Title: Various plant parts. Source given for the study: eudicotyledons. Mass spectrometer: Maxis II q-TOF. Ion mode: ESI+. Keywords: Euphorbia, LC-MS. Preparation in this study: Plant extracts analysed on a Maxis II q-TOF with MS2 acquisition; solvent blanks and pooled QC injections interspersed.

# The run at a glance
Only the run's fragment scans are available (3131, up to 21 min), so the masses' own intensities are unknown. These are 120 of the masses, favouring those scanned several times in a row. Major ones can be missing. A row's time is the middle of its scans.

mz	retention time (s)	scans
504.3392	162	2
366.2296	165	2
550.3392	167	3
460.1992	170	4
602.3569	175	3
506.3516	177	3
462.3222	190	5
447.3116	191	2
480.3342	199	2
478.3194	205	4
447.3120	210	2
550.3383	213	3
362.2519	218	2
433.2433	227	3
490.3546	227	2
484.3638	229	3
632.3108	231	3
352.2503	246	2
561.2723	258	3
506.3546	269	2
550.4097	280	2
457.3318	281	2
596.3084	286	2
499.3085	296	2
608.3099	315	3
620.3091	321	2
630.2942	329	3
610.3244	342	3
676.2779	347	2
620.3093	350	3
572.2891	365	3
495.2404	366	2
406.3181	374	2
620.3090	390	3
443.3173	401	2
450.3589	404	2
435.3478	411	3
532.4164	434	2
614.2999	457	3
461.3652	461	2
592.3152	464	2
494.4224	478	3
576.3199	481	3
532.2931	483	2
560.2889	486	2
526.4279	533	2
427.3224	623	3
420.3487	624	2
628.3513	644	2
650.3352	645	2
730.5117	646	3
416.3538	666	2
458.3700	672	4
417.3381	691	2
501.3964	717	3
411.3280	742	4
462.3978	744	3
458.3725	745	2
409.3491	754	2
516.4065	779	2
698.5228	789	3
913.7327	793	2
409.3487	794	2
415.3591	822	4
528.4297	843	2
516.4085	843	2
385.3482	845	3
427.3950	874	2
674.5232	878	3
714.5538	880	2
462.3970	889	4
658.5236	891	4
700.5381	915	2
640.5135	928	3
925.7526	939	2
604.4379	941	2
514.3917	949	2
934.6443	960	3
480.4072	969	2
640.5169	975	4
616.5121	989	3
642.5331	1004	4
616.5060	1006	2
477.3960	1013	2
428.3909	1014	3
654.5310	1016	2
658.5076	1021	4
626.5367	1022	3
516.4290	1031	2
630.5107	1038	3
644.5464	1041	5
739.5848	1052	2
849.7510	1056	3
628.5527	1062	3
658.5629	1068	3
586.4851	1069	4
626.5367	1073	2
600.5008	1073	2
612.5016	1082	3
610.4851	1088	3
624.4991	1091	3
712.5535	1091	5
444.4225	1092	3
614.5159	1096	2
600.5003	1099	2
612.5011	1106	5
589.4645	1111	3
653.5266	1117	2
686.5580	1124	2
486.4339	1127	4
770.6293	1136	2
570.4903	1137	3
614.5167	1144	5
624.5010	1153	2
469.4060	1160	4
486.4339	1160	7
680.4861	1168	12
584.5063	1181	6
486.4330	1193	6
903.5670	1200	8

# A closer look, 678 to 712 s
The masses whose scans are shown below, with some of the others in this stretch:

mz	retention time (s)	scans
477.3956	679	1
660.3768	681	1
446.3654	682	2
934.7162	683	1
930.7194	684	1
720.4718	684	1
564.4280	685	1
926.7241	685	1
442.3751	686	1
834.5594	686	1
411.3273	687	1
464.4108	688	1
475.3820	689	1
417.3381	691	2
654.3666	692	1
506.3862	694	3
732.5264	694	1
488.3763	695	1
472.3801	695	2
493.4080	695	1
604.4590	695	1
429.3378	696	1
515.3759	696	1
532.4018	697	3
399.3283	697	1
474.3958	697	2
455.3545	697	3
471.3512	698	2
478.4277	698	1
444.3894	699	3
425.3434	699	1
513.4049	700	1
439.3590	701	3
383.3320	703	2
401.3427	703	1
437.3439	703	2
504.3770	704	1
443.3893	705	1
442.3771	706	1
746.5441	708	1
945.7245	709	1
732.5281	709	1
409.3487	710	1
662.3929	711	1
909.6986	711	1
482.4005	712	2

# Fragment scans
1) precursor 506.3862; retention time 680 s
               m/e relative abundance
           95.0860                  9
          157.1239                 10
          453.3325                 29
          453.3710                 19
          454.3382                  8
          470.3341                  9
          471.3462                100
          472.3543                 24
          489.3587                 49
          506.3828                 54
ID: Best ion formula, uncertain: C30H52NO5+.
Assigned peaks:
- 95.0860 = C7H11+
- 471.3462 = C30H47O4+ (loss of H2O + NH3)
- 472.3543 = C30H48O4+•
- 489.3587 = C30H49O5+ (loss of NH3)
- 506.3828 = C30H52NO5+ precursor

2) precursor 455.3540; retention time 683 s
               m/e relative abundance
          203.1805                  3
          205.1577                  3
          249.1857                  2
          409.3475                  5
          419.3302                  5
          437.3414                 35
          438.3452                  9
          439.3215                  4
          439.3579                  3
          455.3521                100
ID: Ion formula C30H47O3+; adduct and structure open.
Assigned peaks:
- 205.1577 = C14H21O+
- 249.1857 = C16H25O2+
- 409.3475 = C29H45O+ (loss of CH2O2)
- 419.3302 = C30H43O+ (loss of 2 H2O)
- 437.3414 = C30H45O2+ (loss of H2O)
- 439.3215 = C29H43O3+ (loss of CH4)
- 455.3521 = C30H47O3+ precursor

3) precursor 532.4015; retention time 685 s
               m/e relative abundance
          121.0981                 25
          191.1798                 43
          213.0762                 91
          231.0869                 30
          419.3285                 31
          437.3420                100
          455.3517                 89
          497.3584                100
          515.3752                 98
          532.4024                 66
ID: Best ion formula, uncertain: C32H54NO5+.
Assigned peaks:
- 213.0762 = C10H13O5+
- 419.3285 = C30H43O+
- 437.3420 = C30H45O2+
- 455.3517 = C30H47O3+ (loss of C2H7NO2)
- 515.3752 = C32H51O5+ (loss of NH3)
- 532.4024 = C32H54NO5+ precursor

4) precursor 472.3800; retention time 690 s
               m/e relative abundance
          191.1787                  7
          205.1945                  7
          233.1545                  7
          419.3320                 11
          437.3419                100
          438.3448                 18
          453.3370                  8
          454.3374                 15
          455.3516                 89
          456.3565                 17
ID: Ion formula C30H50NO3+; adduct and structure open.
Assigned peaks:
- 205.1945 = C15H25+
- 233.1545 = C15H21O2+
- 419.3320 = C30H43O+ (loss of 2 H2O + NH3)
- 437.3419 = C30H45O2+ (loss of H2O + NH3)
- 455.3516 = C30H47O3+ (loss of NH3)

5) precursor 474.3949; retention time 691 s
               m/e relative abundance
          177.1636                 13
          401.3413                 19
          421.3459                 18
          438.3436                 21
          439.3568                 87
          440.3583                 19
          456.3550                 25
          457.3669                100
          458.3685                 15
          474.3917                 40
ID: Ion formula C30H52NO3+; adduct and structure open. A better scan would help confirm this.
Assigned peaks:
- 177.1636 = C13H21+
- 401.3413 = C27H45O2+ (loss of C3H7NO)
- 421.3459 = C30H45O+ (loss of 2 H2O + NH3)
- 439.3568 = C30H47O2+ (loss of H2O + NH3)
- 457.3669 = C30H49O3+ (loss of NH3)
- 474.3917 = C30H52NO3+ precursor

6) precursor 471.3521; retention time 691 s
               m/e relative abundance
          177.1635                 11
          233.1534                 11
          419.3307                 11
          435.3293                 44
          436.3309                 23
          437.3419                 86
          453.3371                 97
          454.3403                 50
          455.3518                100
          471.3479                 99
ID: C30H47O4+; most likely C30H46O4 as [M+H]+. No structure assigned.

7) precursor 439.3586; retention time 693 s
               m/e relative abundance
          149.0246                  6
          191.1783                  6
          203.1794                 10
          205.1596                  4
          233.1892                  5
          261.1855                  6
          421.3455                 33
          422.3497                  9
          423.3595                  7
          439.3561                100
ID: Ion formula C30H47O2+; adduct and structure open.
Assigned peaks:
- 205.1596 = C14H21O+
- 233.1892 = C16H25O+
- 261.1855 = C17H25O2+
- 421.3455 = C30H45O+ (loss of H2O)
- 439.3561 = C30H47O2+ precursor

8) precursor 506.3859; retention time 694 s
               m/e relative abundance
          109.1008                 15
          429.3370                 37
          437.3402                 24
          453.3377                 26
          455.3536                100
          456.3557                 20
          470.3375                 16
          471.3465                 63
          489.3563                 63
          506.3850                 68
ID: Best ion formula, uncertain: C30H52NO5+.
Assigned peaks:
- 109.1008 = C8H13+
- 429.3370 = C28H45O3+ (loss of C2H7NO2)
- 453.3377 = C30H45O3+ (loss of 2 H2O + NH3)
- 470.3375 = C30H46O4+•
- 471.3465 = C30H47O4+ (loss of H2O + NH3)
- 489.3563 = C30H49O5+ (loss of NH3)
- 506.3850 = C30H52NO5+ precursor

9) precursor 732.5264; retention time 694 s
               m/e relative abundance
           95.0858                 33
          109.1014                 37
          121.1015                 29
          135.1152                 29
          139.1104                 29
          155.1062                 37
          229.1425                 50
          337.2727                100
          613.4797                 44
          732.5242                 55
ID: Fragments with one fitting formula: 109.1014 C8H13+, 95.0858 C7H11+. No formula scored well. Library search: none.

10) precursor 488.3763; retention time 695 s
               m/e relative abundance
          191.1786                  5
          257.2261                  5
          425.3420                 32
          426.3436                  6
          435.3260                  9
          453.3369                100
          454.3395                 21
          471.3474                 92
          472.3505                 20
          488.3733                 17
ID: Ion formula C30H50NO4+; adduct and structure open.
Assigned peaks:
- 257.2261 = C19H29+
- 425.3420 = C29H45O2+ (loss of CH5NO2)
- 435.3260 = C30H43O2+ (loss of 2 H2O + NH3)
- 453.3369 = C30H45O3+ (loss of H2O + NH3)
- 471.3474 = C30H47O4+ (loss of NH3)
- 488.3733 = C30H50NO4+ precursor

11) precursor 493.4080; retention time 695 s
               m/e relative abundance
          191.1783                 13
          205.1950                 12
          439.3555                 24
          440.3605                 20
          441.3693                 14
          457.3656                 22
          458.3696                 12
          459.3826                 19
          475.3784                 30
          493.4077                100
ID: C30H54NO4+; most likely C30H50O4 as [M+NH4]+. No structure assigned. What was isolated is the M+1 isotope of that ion.

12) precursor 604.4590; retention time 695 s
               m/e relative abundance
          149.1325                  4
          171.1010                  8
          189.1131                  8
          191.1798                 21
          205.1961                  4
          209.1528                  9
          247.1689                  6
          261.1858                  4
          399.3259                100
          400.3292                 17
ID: Best ion formula, uncertain: C36H62NO6+.
Assigned peaks:
- 171.1010 = C9H15O3+
- 189.1131 = C9H17O4+
- 209.1528 = C13H21O2+
- 247.1689 = C16H23O2+
- 399.3259 = C27H43O2+

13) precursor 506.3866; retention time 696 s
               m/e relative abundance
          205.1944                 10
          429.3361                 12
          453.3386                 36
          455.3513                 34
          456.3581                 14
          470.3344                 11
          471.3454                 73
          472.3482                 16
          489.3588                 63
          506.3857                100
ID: Best ion formula, uncertain: C30H52NO5+.
Assigned peaks:
- 205.1944 = C15H25+
- 429.3361 = C28H45O3+ (loss of C2H7NO2)
- 453.3386 = C30H45O3+ (loss of 2 H2O + NH3)
- 471.3454 = C30H47O4+ (loss of H2O + NH3)
- 489.3588 = C30H49O5+ (loss of NH3)
- 506.3857 = C30H52NO5+ precursor

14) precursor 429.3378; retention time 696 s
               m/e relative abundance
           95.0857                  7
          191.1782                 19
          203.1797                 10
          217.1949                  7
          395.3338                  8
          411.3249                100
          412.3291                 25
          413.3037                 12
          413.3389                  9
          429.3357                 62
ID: Ion formula C28H45O3+; adduct and structure open.
Assigned peaks:
- 95.0857 = C7H11+
- 217.1949 = C16H25+
- 411.3249 = C28H43O2+ (loss of H2O)
- 413.3037 = C27H41O3+ (loss of CH4)
- 429.3357 = C28H45O3+ precursor

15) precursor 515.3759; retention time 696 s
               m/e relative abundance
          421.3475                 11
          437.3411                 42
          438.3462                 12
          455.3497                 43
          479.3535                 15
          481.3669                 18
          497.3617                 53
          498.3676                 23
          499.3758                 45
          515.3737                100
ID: Ion formula C32H51O5+; adduct and structure open.
Assigned peaks:
- 421.3475 = C30H45O+ (loss of C2H6O4)
- 437.3411 = C30H45O2+ (loss of C2H6O3)
- 455.3497 = C30H47O3+ (loss of C2H4O2)
- 479.3535 = C32H47O3+ (loss of 2 H2O)
- 497.3617 = C32H49O4+ (loss of H2O)
- 515.3737 = C32H51O5+ precursor

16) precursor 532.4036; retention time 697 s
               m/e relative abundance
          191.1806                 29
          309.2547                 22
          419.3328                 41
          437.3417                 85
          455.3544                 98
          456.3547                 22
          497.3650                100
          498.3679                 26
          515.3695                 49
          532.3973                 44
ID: C32H54NO5+; most likely C32H50O5 as [M+NH4]+. No structure assigned.
Assigned peaks:
- 419.3328 = C30H43O+
- 437.3417 = C30H45O2+
- 455.3544 = C30H47O3+ (loss of C2H7NO2)
- 497.3650 = C32H49O4+ (loss of H2O + NH3)
- 532.3973 = C32H54NO5+ precursor

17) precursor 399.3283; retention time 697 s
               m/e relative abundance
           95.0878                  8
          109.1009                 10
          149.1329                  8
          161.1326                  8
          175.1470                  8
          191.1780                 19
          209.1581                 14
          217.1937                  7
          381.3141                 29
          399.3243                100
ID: Ion formula C27H43O2+; adduct and structure open.
Assigned peaks:
- 109.1009 = C8H13+
- 381.3141 = C27H41O+ (loss of H2O)
- 399.3243 = C27H43O2+ precursor

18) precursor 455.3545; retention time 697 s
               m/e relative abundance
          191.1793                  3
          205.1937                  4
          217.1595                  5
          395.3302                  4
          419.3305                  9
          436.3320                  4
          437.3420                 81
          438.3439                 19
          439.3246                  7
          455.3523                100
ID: Ion formula C30H47O3+; adduct and structure open.
Assigned peaks:
- 217.1595 = C15H21O+
- 395.3302 = C28H43O+ (loss of C2H4O2)
- 419.3305 = C30H43O+ (loss of 2 H2O)
- 437.3420 = C30H45O2+ (loss of H2O)
- 455.3523 = C30H47O3+ precursor

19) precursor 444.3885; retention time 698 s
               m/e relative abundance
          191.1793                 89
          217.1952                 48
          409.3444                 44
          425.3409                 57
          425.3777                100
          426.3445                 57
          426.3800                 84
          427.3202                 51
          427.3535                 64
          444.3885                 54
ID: No formula scored well. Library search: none.

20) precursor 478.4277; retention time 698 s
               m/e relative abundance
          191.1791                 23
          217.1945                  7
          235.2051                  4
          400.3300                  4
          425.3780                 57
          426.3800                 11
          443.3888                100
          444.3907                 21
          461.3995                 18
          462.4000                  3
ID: Ion formula C30H56NO3+; adduct and structure open.
Assigned peaks:
- 217.1945 = C16H25+
- 235.2051 = C16H27O+
- 425.3780 = C30H49O+ (loss of 2 H2O + NH3)
- 443.3888 = C30H51O2+ (loss of H2O + NH3)
- 461.3995 = C30H53O3+ (loss of NH3)

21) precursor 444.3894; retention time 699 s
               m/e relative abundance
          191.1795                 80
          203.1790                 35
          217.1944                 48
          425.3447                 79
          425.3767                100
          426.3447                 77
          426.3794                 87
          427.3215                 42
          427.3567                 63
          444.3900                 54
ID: No formula scored well. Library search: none.

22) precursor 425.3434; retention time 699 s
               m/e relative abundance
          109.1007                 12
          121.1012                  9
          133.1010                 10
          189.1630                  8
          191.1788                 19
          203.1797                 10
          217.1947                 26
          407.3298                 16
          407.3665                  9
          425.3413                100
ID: Ion formula C29H45O2+; adduct and structure open. Likely class: Prenol lipids.
Assigned peaks:
- 109.1007 = C8H13+
- 217.1947 = C16H25+
- 407.3298 = C29H43O+ (loss of H2O)
- 425.3413 = C29H45O2+ precursor

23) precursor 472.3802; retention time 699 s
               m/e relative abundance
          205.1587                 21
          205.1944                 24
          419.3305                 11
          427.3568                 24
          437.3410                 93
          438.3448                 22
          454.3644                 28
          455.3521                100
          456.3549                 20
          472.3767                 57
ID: Ion formula C30H50NO3+; adduct and structure open.
Assigned peaks:
- 205.1587 = C14H21O+
- 205.1944 = C15H25+
- 419.3305 = C30H43O+ (loss of 2 H2O + NH3)
- 427.3568 = C29H47O2+ (loss of CH3NO)
- 437.3410 = C30H45O2+ (loss of H2O + NH3)
- 455.3521 = C30H47O3+ (loss of NH3)
- 472.3767 = C30H50NO3+ precursor

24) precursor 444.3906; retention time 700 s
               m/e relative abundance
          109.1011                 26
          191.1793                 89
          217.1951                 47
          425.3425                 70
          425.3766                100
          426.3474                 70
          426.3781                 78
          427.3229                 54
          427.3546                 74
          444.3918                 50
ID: Mass differences fit H2O to 426.3781. Fragments with one fitting formula: 109.1011 C8H13+. No formula scored well. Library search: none.

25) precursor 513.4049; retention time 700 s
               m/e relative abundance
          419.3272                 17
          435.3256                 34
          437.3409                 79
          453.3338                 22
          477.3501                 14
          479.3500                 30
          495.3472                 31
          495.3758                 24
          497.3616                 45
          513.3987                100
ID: No formula scored well. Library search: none.

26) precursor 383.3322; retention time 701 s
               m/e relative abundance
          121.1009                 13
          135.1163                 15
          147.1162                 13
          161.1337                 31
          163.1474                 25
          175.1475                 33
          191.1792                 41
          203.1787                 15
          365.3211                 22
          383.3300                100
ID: Ion formula C27H43O+; adduct and structure open.
Assigned peaks:
- 147.1162 = C11H15+
- 365.3211 = C27H41+ (loss of H2O)
- 383.3300 = C27H43O+ precursor

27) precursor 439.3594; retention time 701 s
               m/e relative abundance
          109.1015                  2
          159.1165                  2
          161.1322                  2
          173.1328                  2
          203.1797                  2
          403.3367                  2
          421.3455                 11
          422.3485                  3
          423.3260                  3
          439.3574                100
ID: Ion formula C30H47O2+; adduct and structure open.
Assigned peaks:
- 109.1015 = C8H13+
- 159.1165 = C12H15+
- 173.1328 = C13H17+
- 403.3367 = C30H43+ (loss of 2 H2O)
- 421.3455 = C30H45O+ (loss of H2O)
- 423.3260 = C29H43O2+ (loss of CH4)
- 439.3574 = C30H47O2+ precursor

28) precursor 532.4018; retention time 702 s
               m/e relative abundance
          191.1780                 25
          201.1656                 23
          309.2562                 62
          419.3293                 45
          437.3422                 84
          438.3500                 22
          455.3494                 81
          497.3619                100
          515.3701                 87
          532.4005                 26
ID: C32H54NO5+; most likely C32H50O5 as [M+NH4]+. No structure assigned.
Assigned peaks:
- 309.2562 = C23H33+
- 419.3293 = C30H43O+
- 437.3422 = C30H45O2+
- 438.3500 = C30H46O2+•
- 455.3494 = C30H47O3+ (loss of C2H7NO2)
- 497.3619 = C32H49O4+ (loss of H2O + NH3)
- 515.3701 = C32H51O5+ (loss of NH3)
- 532.4005 = C32H54NO5+ precursor

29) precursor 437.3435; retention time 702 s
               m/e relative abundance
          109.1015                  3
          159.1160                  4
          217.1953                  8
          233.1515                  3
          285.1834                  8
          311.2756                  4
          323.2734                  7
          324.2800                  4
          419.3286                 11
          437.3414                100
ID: Ion formula C30H45O2+; adduct and structure open.
Assigned peaks:
- 109.1015 = C8H13+
- 159.1160 = C12H15+
- 217.1953 = C16H25+
- 285.1834 = C19H25O2+
- 323.2734 = C24H35+
- 324.2800 = C24H36+•
- 419.3286 = C30H43O+ (loss of H2O)
- 437.3414 = C30H45O2+ precursor

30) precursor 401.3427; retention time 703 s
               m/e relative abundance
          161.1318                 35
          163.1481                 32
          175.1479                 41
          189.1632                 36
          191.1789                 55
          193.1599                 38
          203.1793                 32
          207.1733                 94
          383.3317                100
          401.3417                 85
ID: C27H45O2+; most likely C27H44O2 as [M+H]+. No structure assigned.
Assigned peaks:
- 207.1733 = C14H23O+
- 383.3317 = C27H43O+ (loss of H2O)
- 401.3417 = C27H45O2+ precursor
Structure candidates for C27H44O2 [M+H]+, most likely first:
- CC1(C)C(O)CCC2(C)C1CCC1(C)C2CCC2C1(C)CCC1(C)CCC3OC321 (0.10)
- CC12CCC(=O)C1C1CCC3C4(C)CCC(O)C(C)(C)C4CCC3(C)C1(C)CC2 (0.09)
- other (0.81)

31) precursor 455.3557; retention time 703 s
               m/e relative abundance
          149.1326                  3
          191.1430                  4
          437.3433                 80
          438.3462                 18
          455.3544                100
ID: Ion formula C30H47O3+; adduct and structure open. A better scan would help confirm this.
Assigned peaks:
- 191.1430 = C13H19O+
- 437.3433 = C30H45O2+ (loss of H2O)
- 455.3544 = C30H47O3+ precursor

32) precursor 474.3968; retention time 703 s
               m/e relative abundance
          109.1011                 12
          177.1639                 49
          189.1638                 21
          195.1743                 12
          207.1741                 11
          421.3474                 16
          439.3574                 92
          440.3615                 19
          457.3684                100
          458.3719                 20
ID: Ion formula C30H52NO3+; adduct and structure open.
Assigned peaks:
- 109.1011 = C8H13+
- 177.1639 = C13H21+
- 195.1743 = C13H23O+
- 207.1741 = C14H23O+
- 421.3474 = C30H45O+ (loss of 2 H2O + NH3)
- 439.3574 = C30H47O2+ (loss of H2O + NH3)
- 457.3684 = C30H49O3+ (loss of NH3)

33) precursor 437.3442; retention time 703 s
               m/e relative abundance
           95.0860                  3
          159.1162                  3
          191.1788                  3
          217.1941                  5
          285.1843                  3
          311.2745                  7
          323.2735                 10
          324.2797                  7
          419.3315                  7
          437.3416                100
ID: Ion formula C30H45O2+; adduct and structure open.
Assigned peaks:
- 95.0860 = C7H11+
- 159.1162 = C12H15+
- 217.1941 = C16H25+
- 285.1843 = C19H25O2+
- 311.2745 = C23H35+
- 323.2735 = C24H35+
- 324.2797 = C24H36+•
- 419.3315 = C30H43O+ (loss of H2O)
- 437.3416 = C30H45O2+ precursor

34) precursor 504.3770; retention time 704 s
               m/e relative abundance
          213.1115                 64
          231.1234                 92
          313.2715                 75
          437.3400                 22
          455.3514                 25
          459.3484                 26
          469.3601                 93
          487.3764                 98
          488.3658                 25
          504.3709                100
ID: No formula scored well. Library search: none.

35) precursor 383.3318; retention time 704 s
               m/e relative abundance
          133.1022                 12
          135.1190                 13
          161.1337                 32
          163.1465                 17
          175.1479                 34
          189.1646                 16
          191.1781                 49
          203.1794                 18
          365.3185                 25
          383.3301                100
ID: Ion formula C27H43O+; adduct and structure open.
Assigned peaks:
- 365.3185 = C27H41+ (loss of H2O)
- 383.3301 = C27H43O+ precursor

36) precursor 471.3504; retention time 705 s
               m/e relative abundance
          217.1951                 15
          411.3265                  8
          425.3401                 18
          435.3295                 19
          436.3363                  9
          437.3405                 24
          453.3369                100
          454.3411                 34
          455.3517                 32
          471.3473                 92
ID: C30H47O4+; most likely C30H46O4 as [M+H]+. No structure assigned.
Assigned peaks:
- 217.1951 = C16H25+
- 411.3265 = C28H43O2+ (loss of C2H4O2)
- 425.3401 = C29H45O2+ (loss of CH2O2)
- 453.3369 = C30H45O3+ (loss of H2O)
- 471.3473 = C30H47O4+ precursor

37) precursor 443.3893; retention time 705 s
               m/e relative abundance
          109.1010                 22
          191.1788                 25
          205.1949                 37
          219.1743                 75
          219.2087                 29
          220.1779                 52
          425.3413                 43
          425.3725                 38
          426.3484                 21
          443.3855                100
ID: Ion formula C30H51O2+; adduct and structure open.
Assigned peaks:
- 109.1010 = C8H13+
- 205.1949 = C15H25+
- 219.1743 = C15H23O+
- 443.3855 = C30H51O2+ precursor
Structure candidates for C30H50O2 [M+H]+, most likely first:
- 21-Hopen-3-on, CC1(C)CCC2(C)C(CCC3(C)C2CCC2C4(C)CCC(=O)C(C)(C)C4CCC23C)C1O (0.10)
- other (0.90)

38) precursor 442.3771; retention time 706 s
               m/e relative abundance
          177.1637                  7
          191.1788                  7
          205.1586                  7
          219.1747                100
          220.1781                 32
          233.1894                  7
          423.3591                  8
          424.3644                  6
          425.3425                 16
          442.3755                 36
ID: C30H49O2+; most likely C30H48O2 as [M+H]+. No structure assigned. What was isolated is the M+1 isotope of that ion.

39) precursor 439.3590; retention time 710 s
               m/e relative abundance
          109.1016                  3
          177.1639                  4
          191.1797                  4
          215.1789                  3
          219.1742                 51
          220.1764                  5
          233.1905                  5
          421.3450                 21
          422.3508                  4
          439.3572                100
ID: Ion formula C30H47O2+; adduct and structure open. Likely class: Prenol lipids.
Assigned peaks:
- 109.1016 = C8H13+
- 177.1639 = C13H21+
- 215.1789 = C16H23+
- 219.1742 = C15H23O+
- 233.1905 = C16H25O+
- 421.3450 = C30H45O+ (loss of H2O)
- 439.3572 = C30H47O2+ precursor

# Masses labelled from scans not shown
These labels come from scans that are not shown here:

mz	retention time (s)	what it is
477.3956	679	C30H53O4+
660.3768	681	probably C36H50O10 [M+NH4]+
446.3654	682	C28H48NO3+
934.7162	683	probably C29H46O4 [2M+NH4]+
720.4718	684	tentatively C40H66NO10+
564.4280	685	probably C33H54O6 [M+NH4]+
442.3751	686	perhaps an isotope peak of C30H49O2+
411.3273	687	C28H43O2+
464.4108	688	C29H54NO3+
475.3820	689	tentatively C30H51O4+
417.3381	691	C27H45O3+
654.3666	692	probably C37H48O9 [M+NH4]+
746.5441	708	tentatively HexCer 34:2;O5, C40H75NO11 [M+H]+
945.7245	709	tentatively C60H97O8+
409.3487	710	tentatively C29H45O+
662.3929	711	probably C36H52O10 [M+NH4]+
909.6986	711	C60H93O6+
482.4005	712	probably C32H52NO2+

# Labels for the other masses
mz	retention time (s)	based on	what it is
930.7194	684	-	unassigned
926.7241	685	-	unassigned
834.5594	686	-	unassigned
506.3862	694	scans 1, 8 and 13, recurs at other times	tentatively C30H52NO5+ (perhaps background, or a peak's tail)
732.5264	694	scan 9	unassigned
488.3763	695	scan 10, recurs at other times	C30H50NO4+ (perhaps background, or a peak's tail)
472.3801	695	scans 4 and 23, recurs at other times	C30H50NO3+ (perhaps background, or a peak's tail)
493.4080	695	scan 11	perhaps an isotope peak of C30H54NO4+
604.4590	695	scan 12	tentatively C36H62NO6+
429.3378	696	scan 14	C28H45O3+
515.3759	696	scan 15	C32H51O5+
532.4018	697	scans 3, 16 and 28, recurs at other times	probably C32H50O5 [M+NH4]+ (perhaps background, or a peak's tail)
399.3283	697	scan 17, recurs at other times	C27H43O2+ (perhaps background, or a peak's tail)
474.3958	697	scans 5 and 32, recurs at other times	probably C30H52NO3+ (perhaps background, or a peak's tail)
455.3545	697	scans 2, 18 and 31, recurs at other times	C30H47O3+ (perhaps background, or a peak's tail)
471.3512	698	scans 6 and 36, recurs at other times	probably C30H46O4 [M+H]+ (perhaps background, or a peak's tail)
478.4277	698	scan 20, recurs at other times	C30H56NO3+ (perhaps background, or a peak's tail)
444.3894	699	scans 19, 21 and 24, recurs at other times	unassigned (perhaps background, or a peak's tail)
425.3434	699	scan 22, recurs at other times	C29H45O2+ (perhaps background, or a peak's tail)
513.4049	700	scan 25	unassigned
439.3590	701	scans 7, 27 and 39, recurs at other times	C30H47O2+ (perhaps background, or a peak's tail)
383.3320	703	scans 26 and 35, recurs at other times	C27H43O+ (perhaps background, or a peak's tail)
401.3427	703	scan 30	probably C27H44O2 [M+H]+
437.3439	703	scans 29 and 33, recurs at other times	C30H45O2+ (perhaps background, or a peak's tail)
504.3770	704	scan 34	unassigned
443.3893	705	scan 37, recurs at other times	C30H51O2+ (perhaps background, or a peak's tail)
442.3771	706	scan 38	perhaps an isotope peak of C30H49O2+
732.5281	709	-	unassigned